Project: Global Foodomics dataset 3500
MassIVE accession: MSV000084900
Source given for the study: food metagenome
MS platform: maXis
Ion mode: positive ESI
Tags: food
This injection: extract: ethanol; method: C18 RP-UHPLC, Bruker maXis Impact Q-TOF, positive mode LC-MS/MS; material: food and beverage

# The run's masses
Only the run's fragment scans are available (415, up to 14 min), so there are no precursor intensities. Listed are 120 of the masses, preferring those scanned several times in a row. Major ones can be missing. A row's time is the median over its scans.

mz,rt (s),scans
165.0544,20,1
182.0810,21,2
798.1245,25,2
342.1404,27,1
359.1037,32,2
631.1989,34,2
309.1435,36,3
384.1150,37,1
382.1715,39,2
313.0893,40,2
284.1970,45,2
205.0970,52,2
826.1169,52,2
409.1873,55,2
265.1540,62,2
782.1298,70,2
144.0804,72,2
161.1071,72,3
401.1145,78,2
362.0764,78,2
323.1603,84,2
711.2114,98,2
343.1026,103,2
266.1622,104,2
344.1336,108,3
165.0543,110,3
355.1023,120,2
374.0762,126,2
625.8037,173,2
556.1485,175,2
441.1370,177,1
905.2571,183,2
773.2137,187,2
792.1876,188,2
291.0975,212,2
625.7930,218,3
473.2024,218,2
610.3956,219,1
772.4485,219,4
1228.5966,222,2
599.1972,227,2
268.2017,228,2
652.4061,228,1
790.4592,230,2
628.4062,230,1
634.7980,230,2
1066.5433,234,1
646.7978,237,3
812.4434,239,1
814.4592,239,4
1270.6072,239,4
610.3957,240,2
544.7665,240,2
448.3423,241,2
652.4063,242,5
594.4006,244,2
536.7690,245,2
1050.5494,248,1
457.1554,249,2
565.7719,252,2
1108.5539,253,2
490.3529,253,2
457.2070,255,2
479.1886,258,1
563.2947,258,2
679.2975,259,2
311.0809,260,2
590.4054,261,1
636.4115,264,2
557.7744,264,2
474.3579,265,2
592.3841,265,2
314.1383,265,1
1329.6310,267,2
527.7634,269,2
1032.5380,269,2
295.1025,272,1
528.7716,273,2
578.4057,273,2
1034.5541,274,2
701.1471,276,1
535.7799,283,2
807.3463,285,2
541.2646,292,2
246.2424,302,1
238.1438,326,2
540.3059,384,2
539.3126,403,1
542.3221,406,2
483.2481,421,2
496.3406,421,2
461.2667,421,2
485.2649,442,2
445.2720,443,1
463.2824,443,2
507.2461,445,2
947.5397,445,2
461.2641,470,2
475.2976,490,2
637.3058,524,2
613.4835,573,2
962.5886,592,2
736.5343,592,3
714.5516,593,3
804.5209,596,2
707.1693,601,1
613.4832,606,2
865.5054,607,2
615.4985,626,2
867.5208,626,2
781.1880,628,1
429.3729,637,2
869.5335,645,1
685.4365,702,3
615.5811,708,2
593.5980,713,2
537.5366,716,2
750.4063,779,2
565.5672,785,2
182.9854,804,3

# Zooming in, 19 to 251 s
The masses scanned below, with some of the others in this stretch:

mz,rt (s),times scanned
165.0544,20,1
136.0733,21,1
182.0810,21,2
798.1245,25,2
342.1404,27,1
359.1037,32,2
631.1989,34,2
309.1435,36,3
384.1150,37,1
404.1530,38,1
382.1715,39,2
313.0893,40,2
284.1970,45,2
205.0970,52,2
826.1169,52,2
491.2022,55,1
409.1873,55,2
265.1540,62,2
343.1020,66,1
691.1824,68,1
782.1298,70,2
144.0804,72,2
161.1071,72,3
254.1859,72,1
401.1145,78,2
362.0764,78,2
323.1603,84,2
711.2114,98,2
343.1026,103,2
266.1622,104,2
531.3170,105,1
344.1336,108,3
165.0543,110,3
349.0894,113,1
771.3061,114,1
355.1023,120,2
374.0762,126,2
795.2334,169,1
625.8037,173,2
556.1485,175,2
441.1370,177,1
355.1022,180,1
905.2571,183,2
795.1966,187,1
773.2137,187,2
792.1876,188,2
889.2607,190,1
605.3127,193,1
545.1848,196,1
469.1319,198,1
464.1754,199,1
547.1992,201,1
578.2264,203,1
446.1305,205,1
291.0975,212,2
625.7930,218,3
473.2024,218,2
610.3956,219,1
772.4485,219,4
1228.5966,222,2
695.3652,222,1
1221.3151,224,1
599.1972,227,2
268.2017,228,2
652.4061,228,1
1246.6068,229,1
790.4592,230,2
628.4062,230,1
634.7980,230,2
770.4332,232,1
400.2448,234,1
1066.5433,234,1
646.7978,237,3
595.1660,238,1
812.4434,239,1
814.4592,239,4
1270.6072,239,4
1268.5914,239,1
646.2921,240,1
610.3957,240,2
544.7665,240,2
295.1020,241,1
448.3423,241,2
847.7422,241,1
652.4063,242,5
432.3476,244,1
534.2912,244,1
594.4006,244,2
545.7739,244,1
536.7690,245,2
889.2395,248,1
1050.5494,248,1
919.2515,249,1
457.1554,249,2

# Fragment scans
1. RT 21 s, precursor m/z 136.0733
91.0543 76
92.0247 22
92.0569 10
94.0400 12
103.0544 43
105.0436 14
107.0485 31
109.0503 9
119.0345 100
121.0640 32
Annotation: No formula scored well. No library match.

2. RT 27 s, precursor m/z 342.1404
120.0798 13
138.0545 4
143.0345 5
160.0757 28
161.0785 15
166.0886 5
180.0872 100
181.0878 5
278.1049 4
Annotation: Tentative composition C12H24NO10+. A better scan would help confirm this. Estimated probability 0.72.
Assigned peaks: 180.0872 = C6H14NO5+ | 160.0757 = C10H10NO+ | 143.0345 = C6H7O4+

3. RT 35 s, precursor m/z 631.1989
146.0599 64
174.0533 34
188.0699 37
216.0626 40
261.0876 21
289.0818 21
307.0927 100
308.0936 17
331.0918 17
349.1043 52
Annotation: Likely formula C26H34N2O16 ([M+H]+, ion C26H35N2O16+). Estimated probability 0.98.
Assigned peaks: 331.0918 = C16H15N2O6+ | 307.0927 = C14H15N2O6+ | 289.0818 = C14H13N2O5+ | 261.0876 = C13H13N2O4+ | 216.0626 = C9H12O6+• | 188.0699 = C11H10NO2+ | 146.0599 = C9H8NO+
Ranked candidates for C26H34N2O16 [M+H]+: O=C(O)CC(NC(=O)CC1C(=O)N(C2OC(CO)C(OC3OC(CO)C(O)C(O)C3O)C(O)C2O)c2ccccc21)C(=O)O, p=10% | O=C(O)CC(NC(=O)Cc1cn(C2OC(CO)C(O)C(O)C2OC2OC(CO)C(O)C(O)C2O)c2cccc(O)c12)C(=O)O (in silico), p=3% | something else, p=87%

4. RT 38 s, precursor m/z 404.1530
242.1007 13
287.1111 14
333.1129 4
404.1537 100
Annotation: Likely formula C15H27NO10 ([M+Na]+, ion C15H27NNaO10+). Estimated probability 0.93.
Assigned peaks: 404.1537 = precursor | 287.1111 = C13H19O7+
Ranked candidates for C15H27NO10 [M+Na]+: CC(C)(COC1OC(CO)C(O)C(O)C1O)C(O)C(=O)NCCC(=O)O, p=19% | something else, p=81%

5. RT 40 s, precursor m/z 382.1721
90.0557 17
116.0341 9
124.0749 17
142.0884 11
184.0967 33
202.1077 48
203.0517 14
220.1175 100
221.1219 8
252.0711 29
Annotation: Elutes with scan 4, and together they fit one molecule, C15H27NO10, as [M+Na]+ there and [M+H]+ here. Tentatively CC(C)(COC1OC(CO)C(O)C(O)C1O)C(O)C(=O)NCCC(=O)O or a related isomer (C15H27NO10, [M+H]+). Estimated probability 0.56.
Assigned peaks: 252.0711 = C8H14NO8+ | 220.1175 = C9H18NO5+ | 202.1077 = C9H16NO4+ | 184.0967 = C9H14NO3+ | 124.0749 = C7H10NO+ | 116.0341 = C4H6NO3+ | 90.0557 = C3H8NO2+
Ranked candidates for C15H27NO10 [M+H]+: CC(C)(COC1OC(CO)C(O)C(O)C1O)C(O)C(=O)NCCC(=O)O, p=24% | something else, p=76%

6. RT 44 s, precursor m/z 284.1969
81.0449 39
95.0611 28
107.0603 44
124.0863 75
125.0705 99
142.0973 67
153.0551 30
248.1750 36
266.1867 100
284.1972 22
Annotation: Likely formula C14H25N3O3 ([M+H]+, ion C14H26N3O3+). Estimated probability 0.98.
Assigned peaks: 284.1972 = precursor | 266.1867 = C14H24N3O2+ | 248.1750 = C14H22N3O+ | 153.0551 = C8H9O3+ | 142.0973 = C6H12N3O+ | 125.0705 = C6H9N2O+ | 124.0863 = C6H10N3+ | 107.0603 = C6H7N2+ | 95.0611 = C5H7N2+ | 81.0449 = C4H5N2+
Ranked candidates for C14H25N3O3 [M+H]+: CCCCCC(O)CC(=O)NC(CO)Cc1cnc[nH]1 (in silico), p=7% | CCC(O)CCCCC(=O)NC(CO)Cc1cnc[nH]1 (in silico), p=3% | O=C(CCCCCCCO)NC(CO)Cc1cnc[nH]1 (in silico), p=3% | something else, p=87%

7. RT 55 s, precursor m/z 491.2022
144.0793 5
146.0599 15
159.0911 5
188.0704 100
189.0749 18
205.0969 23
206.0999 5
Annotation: Ranked ion formulas (unconfirmed): C24H31N2O9+, score 0.55. If C24H31N2O9+: fragments: 205.0969 C11H13N2O2+, 188.0704 C11H10NO2+, 159.0911 C10H11N2+, 146.0599 C9H8NO+. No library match.

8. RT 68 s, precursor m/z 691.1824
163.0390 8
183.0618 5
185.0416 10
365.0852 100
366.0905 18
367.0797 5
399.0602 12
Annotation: Ranked ion formulas (unconfirmed): C30H36NaO17+, score 0.60. The first would be C30H36O17 as [M+Na]+. If C30H36NaO17+: fragments: 185.0416 C6H10NaO5+, 183.0618 C7H12NaO4+, 163.0390 C9H7O3+. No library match.

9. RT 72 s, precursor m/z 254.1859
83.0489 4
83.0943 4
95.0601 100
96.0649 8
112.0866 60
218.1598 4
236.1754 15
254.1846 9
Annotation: Likely formula C13H23N3O2 ([M+H]+, ion C13H24N3O2+). Estimated probability 0.99. Class: Fatty Acyls.
Assigned peaks: 254.1846 = precursor | 236.1754 = C13H22N3O+ | 112.0866 = C5H10N3+ | 95.0601 = C5H7N2+ | 83.0489 = C5H7O+
Ranked candidates for C13H23N3O2 [M+H]+: CCCCCC(O)CC(=O)NCCc1cnc[nH]1 (in silico), p=13% | something else, p=87%

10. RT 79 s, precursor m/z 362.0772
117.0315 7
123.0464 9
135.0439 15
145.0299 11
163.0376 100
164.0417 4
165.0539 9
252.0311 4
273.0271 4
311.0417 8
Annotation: No formula scored well. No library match.

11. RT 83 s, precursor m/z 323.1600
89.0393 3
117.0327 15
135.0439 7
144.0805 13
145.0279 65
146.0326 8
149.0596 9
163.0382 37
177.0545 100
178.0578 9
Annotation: Likely formula C16H22N2O5 ([M+H]+, ion C16H23N2O5+). Estimated probability 0.79.
Assigned peaks: 177.0545 = C10H9O3+ | 163.0382 = C9H7O3+ | 149.0596 = C9H9O2+ | 145.0279 = C9H5O2+ | 144.0805 = C10H10N+ | 135.0439 = C8H7O2+ | 117.0327 = C8H5O+

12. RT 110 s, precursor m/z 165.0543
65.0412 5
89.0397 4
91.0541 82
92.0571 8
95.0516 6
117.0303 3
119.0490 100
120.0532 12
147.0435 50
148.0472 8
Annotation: The ion is C9H9O3+. Estimated probability 1.00. Class: Cinnamic acids and derivatives.
Assigned peaks: 147.0435 = C9H7O2+ | 119.0490 = C8H7O+ | 91.0541 = C7H7+

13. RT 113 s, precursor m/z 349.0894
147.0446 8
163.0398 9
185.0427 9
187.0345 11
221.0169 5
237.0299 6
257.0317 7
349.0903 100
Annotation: Tentative composition C15H18NaO8+.

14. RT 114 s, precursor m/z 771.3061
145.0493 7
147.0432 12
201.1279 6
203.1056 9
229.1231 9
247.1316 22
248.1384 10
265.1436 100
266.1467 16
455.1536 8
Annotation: Tentative composition C36H51O18+. Estimated probability 0.74.
Assigned peaks: 455.1536 = C21H27O11+ | 265.1436 = C15H21O4+ | 247.1316 = C15H19O3+ | 229.1231 = C15H17O2+ | 203.1056 = C13H15O2+ | 201.1279 = C14H17O+ | 147.0432 = C9H7O2+ | 145.0493 = C6H9O4+

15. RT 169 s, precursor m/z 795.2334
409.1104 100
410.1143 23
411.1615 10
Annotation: The ion is C34H44NaO20+. Estimated probability 0.97.
Assigned peaks: 411.1615 = C18H28NaO9+

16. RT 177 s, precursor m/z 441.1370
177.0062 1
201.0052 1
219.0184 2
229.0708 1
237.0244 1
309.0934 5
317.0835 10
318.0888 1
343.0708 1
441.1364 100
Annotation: Likely formula C18H26O11 ([M+Na]+, ion C18H26NaO11+). Estimated probability 0.95.
Assigned peaks: 441.1364 = precursor | 317.0835 = C11H18NaO9+ | 309.0934 = C13H18NaO7+ | 237.0244 = C7H9O9+ | 229.0708 = C10H13O6+

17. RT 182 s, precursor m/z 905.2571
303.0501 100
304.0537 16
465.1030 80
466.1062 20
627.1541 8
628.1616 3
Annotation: Likely formula C38H48O25 ([M+H]+, ion C38H49O25+). Estimated probability 0.97. Class: Flavonoids.
Assigned peaks: 627.1541 = C27H31O17+ | 465.1030 = C21H21O12+ | 303.0501 = C15H11O7+

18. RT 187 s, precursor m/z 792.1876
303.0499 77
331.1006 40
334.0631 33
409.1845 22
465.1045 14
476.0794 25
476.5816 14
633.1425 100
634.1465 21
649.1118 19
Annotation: No formula scored well. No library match.

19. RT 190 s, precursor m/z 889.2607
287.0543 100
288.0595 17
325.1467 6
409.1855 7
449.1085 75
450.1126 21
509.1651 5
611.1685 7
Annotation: Tentatively CC1OC(OCC2OC(Oc3c(-c4ccc(O)cc4)oc4cc(OC5OC(CO)C(O)C(O)C5O)cc(O)c4c3=O)C(OC3OCC(O)C(O)C3O)C(O)C2O)C(O)C(O)C1O or a related isomer (C38H48O24, [M+H]+). Estimated probability 0.52. Class: Flavonoids.
Assigned peaks: 611.1685 = C20H35O21+ | 509.1651 = C24H29O12+ | 449.1085 = C21H21O11+ | 409.1855 = C21H29O8+ | 287.0543 = C15H11O6+

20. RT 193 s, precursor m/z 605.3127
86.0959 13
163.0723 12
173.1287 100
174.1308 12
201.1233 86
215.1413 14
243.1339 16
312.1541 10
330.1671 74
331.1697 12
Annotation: Likely formula C25H44N6O11 ([M+H]+, ion C25H45N6O11+). Estimated probability 0.99. Class: Polypeptides.
Assigned peaks: 312.1541 = C14H22N3O5+ | 215.1413 = C13H17N3+• | 201.1233 = C9H17N2O3+ | 173.1287 = C8H17N2O2+ | 163.0723 = C6H7N6+ | 86.0959 = C5H12N+

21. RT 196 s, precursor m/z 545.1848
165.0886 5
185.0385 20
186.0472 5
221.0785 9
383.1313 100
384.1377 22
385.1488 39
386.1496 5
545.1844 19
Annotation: Likely formula C22H34O14 ([M+Na]+, ion C22H34NaO14+). Estimated probability 0.98.
Assigned peaks: 545.1844 = precursor | 385.1488 = C18H25O9+ | 384.1377 = C16H25NaO9+• | 383.1313 = C16H24NaO9+ | 221.0785 = C10H14NaO4+ | 165.0886 = C8H14NaO2+

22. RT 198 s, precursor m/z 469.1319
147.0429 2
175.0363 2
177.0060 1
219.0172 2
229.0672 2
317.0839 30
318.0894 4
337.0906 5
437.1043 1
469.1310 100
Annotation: Likely Gaultherin, COC(=O)c1ccccc1OC1OC(COC2OCC(O)C(O)C2O)C(O)C(O)C1O or a close isomer (C19H26O12, [M+Na]+). Estimated probability 0.88. Class: Organooxygen compounds.
Assigned peaks: 469.1310 = precursor | 437.1043 = C18H22NaO11+ | 337.0906 = C16H17O8+ | 317.0839 = C11H18NaO9+ | 229.0672 = C8H14NaO6+ | 175.0363 = C8H8NaO3+ | 147.0429 = C9H7O2+
Ranked candidates for C19H26O12 [M+Na]+: Gaultherin, COC(=O)c1ccccc1OC1OC(COC2OCC(O)C(O)C2O)C(O)C(O)C1O, p=40% | something else, p=60%

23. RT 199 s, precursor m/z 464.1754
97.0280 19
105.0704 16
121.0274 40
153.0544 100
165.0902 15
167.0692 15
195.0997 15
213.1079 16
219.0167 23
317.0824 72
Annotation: Appears at about the same time as scan 22, and together they fit one molecule, C19H26O12, as [M+Na]+ there and [M+NH4]+ here. So this ion is probably C19H30NO12+.
Assigned peaks: 167.0692 = C9H11O3+ | 165.0902 = C10H13O2+ | 153.0544 = C8H9O3+ | 121.0274 = C7H5O2+ | 105.0704 = C8H9+ | 97.0280 = C5H5O2+

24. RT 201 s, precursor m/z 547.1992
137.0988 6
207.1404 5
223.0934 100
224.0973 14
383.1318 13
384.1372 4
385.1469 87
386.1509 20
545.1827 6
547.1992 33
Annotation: Likely formula C22H36O14 ([M+Na]+, ion C22H36NaO14+). Estimated probability 0.98.
Assigned peaks: 547.1992 = precursor | 385.1469 = C16H26NaO9+ | 383.1318 = C16H24NaO9+ | 223.0934 = C10H16NaO4+

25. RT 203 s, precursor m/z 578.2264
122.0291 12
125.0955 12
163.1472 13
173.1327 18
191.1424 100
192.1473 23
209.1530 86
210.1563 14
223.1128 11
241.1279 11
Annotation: Fragments with one fitting formula: 173.1327 C13H17+, 163.1472 C12H19+. No formula scored well. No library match.

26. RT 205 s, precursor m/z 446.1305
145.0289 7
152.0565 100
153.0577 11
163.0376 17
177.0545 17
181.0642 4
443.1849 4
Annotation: Likely formula C19H19N5O8 ([M+H]+, ion C19H20N5O8+). Estimated probability 0.97.
Assigned peaks: 181.0642 = C13H9O+ | 177.0545 = C10H9O3+ | 163.0376 = C7H5N3O2+• | 152.0565 = C5H6N5O+ | 145.0289 = C9H5O2+
Ranked candidates for C19H19N5O8 [M+H]+: O=C(C=Cc1ccc(O)c(O)c1)Nc1nc2c(ncn2C2OC(CO)C(O)C2O)c(=O)[nH]1 (in silico), p=21% | something else, p=79%

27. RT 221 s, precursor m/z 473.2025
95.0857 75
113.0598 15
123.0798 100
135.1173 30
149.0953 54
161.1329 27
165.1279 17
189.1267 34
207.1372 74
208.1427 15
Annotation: Likely formula C22H32O11 ([M+H]+, ion C22H33O11+). Estimated probability 0.91.
Assigned peaks: 207.1372 = C13H19O2+ | 189.1267 = C13H17O+ | 165.1279 = C11H17O+ | 161.1329 = C12H17+ | 149.0953 = C10H13O+ | 135.1173 = C10H15+ | 123.0798 = C8H11O+ | 113.0598 = C6H9O2+ | 95.0857 = C7H11+

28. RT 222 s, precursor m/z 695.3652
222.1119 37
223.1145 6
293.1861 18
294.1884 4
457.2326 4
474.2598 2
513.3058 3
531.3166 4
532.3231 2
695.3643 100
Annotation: Likely formula C37H50N4O9 ([M+H]+, ion C37H51N4O9+). Estimated probability 0.99. Class: Phenols.
Assigned peaks: 695.3643 = precursor | 531.3166 = C28H43N4O6+ | 474.2598 = C25H36N3O6+ | 457.2326 = C25H33N2O6+ | 293.1861 = C16H25N2O3+ | 222.1119 = C12H16NO3+
Ranked candidates for C37H50N4O9 [M+H]+: NCCCN(CCCCN(CCCNC(=O)CCc1ccc(O)c(O)c1)C(=O)CCc1ccc(O)c(O)c1)C(=O)CCc1ccc(O)c(O)c1, p=19% | O=C(CCc1ccc(O)c(O)c1)NCCCNCCCCN(CCCNC(=O)CCc1ccc(O)c(O)c1)C(=O)CCc1ccc(O)c(O)c1 (in silico), p=19% | something else, p=62%

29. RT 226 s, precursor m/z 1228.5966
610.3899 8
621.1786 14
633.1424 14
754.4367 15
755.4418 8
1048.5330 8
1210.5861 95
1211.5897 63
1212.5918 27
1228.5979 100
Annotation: Likely formula C56H93NO28 ([M+H]+, ion C56H94NO28+). Estimated probability 0.71. Class: Steroids and steroid derivatives.
Assigned peaks: 1211.5897 = C56H93NO27+• | 1210.5861 = C56H92NO27+ | 1048.5330 = C50H82NO22+ | 755.4418 = C36H67O16+ | 754.4367 = C39H64NO13+

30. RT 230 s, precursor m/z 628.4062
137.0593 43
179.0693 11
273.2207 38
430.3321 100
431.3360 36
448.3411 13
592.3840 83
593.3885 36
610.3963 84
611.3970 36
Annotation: Precursor loses H2O to 610.3963, 2 H2O to 592.3840, C6H12O6 to 448.3411. Ranked ion formulas (unconfirmed): C33H58NO10+, score 0.88. The first would be C33H57NO10 as [M+H]+. If C33H58NO10+: assigned product ions: 610.3963 C33H56NO9+, 592.3840 C33H54NO8+, 448.3411 C27H46NO4+, 430.3321 C27H44NO3+, 273.2207 C19H29O+, 179.0693 C10H11O3+, 137.0593 C8H9O2+. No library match.

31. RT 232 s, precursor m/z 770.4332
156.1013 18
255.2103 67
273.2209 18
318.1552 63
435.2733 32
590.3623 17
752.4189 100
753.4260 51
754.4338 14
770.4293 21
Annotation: Precursor loses H2O to 752.4189. No formula scored well. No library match.

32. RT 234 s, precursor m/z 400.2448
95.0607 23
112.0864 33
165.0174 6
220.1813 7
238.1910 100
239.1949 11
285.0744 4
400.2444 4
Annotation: Likely formula C19H33N3O6 ([M+H]+, ion C19H34N3O6+). Estimated probability 0.93.
Assigned peaks: 400.2444 = precursor | 238.1910 = C13H24N3O+ | 220.1813 = C13H22N3+ | 165.0174 = C8H5O4+ | 112.0864 = C5H10N3+ | 95.0607 = C5H7N2+
Ranked candidates for C19H33N3O6 [M+H]+: CCCCCCCC(=O)NCCc1cncn1C1OC(CO)C(O)C(O)C1O (in silico), p=18% | something else, p=82%

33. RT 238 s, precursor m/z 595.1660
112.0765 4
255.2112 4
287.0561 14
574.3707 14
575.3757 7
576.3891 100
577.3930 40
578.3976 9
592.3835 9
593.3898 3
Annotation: Tentative composition C27H31O15+. Some main peaks are unassigned, so the spectrum may be mixed.

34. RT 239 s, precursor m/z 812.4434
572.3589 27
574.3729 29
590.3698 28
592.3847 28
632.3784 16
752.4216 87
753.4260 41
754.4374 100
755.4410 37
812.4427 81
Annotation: Precursor loses C2H4O2 to 752.4216, C6H12O6 to 632.3784. No formula scored well. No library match.

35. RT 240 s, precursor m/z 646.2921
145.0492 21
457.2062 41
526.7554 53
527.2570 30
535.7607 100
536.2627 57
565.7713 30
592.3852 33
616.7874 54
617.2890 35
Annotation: No formula scored well. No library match.

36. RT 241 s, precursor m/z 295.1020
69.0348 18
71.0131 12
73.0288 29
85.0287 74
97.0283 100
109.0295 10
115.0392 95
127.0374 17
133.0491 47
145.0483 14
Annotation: The ion is C11H19O9+. Estimated probability 1.00.
Assigned peaks: 145.0483 = C6H9O4+ | 133.0491 = C5H9O4+ | 115.0392 = C5H7O3+ | 97.0283 = C5H5O2+ | 85.0287 = C4H5O2+ | 73.0288 = C3H5O2+ | 71.0131 = C3H3O2+

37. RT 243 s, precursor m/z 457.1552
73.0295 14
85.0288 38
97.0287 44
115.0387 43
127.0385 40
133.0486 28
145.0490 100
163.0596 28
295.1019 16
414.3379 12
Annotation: The ion is C17H29O14+. Estimated probability 0.97.
Assigned peaks: 295.1019 = C11H19O9+ | 163.0596 = C6H11O5+ | 145.0490 = C6H9O4+ | 133.0486 = C5H9O4+ | 127.0385 = C6H7O3+ | 115.0387 = C5H7O3+ | 97.0287 = C5H5O2+ | 85.0288 = C4H5O2+

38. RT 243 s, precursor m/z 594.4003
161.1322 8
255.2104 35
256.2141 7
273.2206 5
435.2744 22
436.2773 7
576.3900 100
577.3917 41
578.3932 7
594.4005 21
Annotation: Likely formula C33H55NO8 ([M+H]+, ion C33H56NO8+). Estimated probability 0.94.
Assigned peaks: 594.4005 = precursor | 576.3900 = C33H54NO7+ | 435.2744 = C25H39O6+ | 273.2206 = C19H29O+ | 255.2104 = C19H27+ | 161.1322 = C12H17+
Ranked candidates for C33H55NO8 [M+H]+: CC1CNC2(OC3CC4C5CCC6CC(OC7OC(CO)C(O)C(O)C7O)CCC6(C)C5CCC4(C)C3C2C)C(O)C1 (in silico), p=18% | something else, p=82%

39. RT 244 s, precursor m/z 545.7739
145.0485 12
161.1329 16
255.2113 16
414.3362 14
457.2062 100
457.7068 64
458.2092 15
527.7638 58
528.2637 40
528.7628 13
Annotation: Precursor loses H2O to 527.7638. Fragments with one fitting formula: 161.1329 C12H17+. No formula scored well. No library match.

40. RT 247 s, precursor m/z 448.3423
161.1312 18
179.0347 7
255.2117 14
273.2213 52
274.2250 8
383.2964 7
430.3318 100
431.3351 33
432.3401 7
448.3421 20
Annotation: The ion is C27H46NO4+. A better scan would help confirm this. Estimated probability 0.91.
Assigned peaks: 448.3421 = precursor | 430.3318 = C27H44NO3+ | 273.2213 = C19H29O+

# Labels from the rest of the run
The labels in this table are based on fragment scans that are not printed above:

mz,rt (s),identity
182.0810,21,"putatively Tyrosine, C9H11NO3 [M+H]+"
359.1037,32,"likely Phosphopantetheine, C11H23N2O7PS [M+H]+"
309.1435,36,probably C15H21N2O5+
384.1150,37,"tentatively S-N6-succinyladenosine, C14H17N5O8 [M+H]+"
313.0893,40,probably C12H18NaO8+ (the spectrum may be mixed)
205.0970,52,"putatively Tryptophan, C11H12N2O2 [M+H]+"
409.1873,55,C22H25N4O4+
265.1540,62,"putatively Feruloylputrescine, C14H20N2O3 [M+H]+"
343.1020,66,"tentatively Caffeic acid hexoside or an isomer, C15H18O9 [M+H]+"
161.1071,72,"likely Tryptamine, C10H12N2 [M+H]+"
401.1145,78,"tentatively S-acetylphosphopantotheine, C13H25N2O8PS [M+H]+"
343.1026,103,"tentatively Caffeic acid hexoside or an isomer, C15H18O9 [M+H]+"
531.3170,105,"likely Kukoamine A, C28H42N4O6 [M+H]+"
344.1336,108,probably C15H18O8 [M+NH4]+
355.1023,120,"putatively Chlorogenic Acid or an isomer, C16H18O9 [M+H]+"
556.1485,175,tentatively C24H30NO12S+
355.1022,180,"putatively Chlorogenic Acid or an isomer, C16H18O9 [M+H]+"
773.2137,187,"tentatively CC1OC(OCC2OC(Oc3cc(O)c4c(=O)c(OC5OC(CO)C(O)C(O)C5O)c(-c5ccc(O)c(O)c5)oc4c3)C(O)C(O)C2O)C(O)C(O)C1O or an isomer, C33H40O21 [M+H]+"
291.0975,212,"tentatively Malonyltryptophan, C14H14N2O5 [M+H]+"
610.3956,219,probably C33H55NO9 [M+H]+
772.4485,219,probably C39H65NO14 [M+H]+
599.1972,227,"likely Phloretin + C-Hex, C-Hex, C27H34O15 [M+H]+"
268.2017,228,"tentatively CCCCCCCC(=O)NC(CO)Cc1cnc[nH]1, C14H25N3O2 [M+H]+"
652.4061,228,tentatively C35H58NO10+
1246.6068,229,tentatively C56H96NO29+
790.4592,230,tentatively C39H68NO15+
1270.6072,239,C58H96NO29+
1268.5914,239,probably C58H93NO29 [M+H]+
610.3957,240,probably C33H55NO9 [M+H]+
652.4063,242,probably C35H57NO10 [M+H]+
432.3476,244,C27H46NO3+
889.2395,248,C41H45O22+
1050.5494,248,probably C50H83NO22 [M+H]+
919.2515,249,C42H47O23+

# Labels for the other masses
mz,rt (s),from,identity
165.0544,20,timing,probably [M+H-NH3]+ of the molecule that gives 182.0810 (putatively Tyrosine)
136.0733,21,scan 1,unlabelled
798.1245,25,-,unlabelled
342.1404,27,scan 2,tentatively C12H24NO10+
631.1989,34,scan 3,probably C26H34N2O16 [M+H]+
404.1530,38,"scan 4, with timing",probably [M+Na]+ of the molecule that gives 382.1715 (C15H27NO10)
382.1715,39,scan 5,"tentatively CC(C)(COC1OC(CO)C(O)C(O)C1O)C(O)C(=O)NCCC(=O)O or an isomer, C15H27NO10 [M+H]+"
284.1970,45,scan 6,probably C14H25N3O3 [M+H]+
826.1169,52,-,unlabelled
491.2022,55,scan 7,unlabelled
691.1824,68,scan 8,unlabelled
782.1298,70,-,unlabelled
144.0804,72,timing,probably [M+H-NH3]+ of the molecule that gives 161.1071 (likely Tryptamine)
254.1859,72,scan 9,probably C13H23N3O2 [M+H]+
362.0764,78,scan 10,unlabelled
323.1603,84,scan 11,probably C16H22N2O5 [M+H]+
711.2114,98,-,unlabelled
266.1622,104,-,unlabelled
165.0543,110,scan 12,C9H9O3+
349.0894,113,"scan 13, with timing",probably [M+Na]+ of the molecule that gives 344.1336 (C15H18O8)
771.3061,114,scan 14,tentatively C36H51O18+
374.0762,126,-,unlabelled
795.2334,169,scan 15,C34H44NaO20+
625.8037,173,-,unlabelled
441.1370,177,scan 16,probably C18H26O11 [M+Na]+
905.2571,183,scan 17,probably C38H48O25 [M+H]+
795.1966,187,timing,probably [M+Na]+ of the molecule that gives 773.2137 (C33H40O21)
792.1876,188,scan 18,unlabelled
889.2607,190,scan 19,"tentatively CC1OC(OCC2OC(Oc3c(-c4ccc(O)cc4)oc4cc(OC5OC(CO)C(O)C(O)C5O)cc(O)c4c3=O)C(OC3OCC(O)C(O)C3O)C(O)C2O)C(O)C(O)C1O or an isomer, C38H48O24 [M+H]+"
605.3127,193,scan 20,probably C25H44N6O11 [M+H]+
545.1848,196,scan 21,probably C22H34O14 [M+Na]+
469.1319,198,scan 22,"likely Gaultherin or an isomer, C19H26O12 [M+Na]+"
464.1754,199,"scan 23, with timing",probably [M+NH4]+ of the molecule that gives 469.1319 (likely Gaultherin or an isomer)
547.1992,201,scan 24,probably C22H36O14 [M+Na]+
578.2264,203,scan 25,unlabelled
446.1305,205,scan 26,probably C19H19N5O8 [M+H]+
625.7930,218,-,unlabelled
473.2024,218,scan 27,probably C22H32O11 [M+H]+
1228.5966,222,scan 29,probably C56H93NO28 [M+H]+
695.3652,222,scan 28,probably C37H50N4O9 [M+H]+
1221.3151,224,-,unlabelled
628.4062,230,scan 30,unlabelled
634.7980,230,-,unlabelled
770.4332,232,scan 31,unlabelled
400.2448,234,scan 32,probably C19H33N3O6 [M+H]+
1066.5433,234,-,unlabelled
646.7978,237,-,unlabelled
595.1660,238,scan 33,tentatively C27H31O15+ (the spectrum may be mixed)
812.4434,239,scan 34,unlabelled
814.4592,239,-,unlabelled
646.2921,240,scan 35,unlabelled
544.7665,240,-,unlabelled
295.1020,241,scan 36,C11H19O9+
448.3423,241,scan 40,probably C27H46NO4+
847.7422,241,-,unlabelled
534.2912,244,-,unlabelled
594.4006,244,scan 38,probably C33H55NO8 [M+H]+
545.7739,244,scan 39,unlabelled
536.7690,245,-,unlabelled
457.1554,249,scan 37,C17H29O14+

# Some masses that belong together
- At 21 s, 2 masses probably come from one molecule, putatively Tyrosine (C9H11NO3): 182.0810 [M+H]+ and 165.0544 [M+H-NH3]+.
- At 39 s, 2 masses probably come from one molecule, tentatively CC(C)(COC1OC(CO)C(O)C(O)C1O)C(O)C(=O)NCCC(=O)O or an isomer (C15H27NO10): 382.1715 [M+H]+ and 404.1530 [M+Na]+.
- At 72 s, 2 masses probably come from one molecule, likely Tryptamine (C10H12N2): 161.1071 [M+H]+ and 144.0804 [M+H-NH3]+.
- At 108 s, 2 masses probably come from one molecule, C15H18O8: 344.1336 [M+NH4]+ and 349.0894 [M+Na]+.
- At 187 s, 2 masses probably come from one molecule, tentatively CC1OC(OCC2OC(Oc3cc(O)c4c(=O)c(OC5OC(CO)C(O)C(O)C5O)c(-c5ccc(O)c(O)c5)oc4c3)C(O)C(O)C2O)C(O)C(O)C1O or an isomer (C33H40O21): 773.2137 [M+H]+ and 795.1966 [M+Na]+.
- At 198 s, 2 masses probably come from one molecule, likely Gaultherin or an isomer (C19H26O12): 469.1319 [M+Na]+ and 464.1754 [M+NH4]+.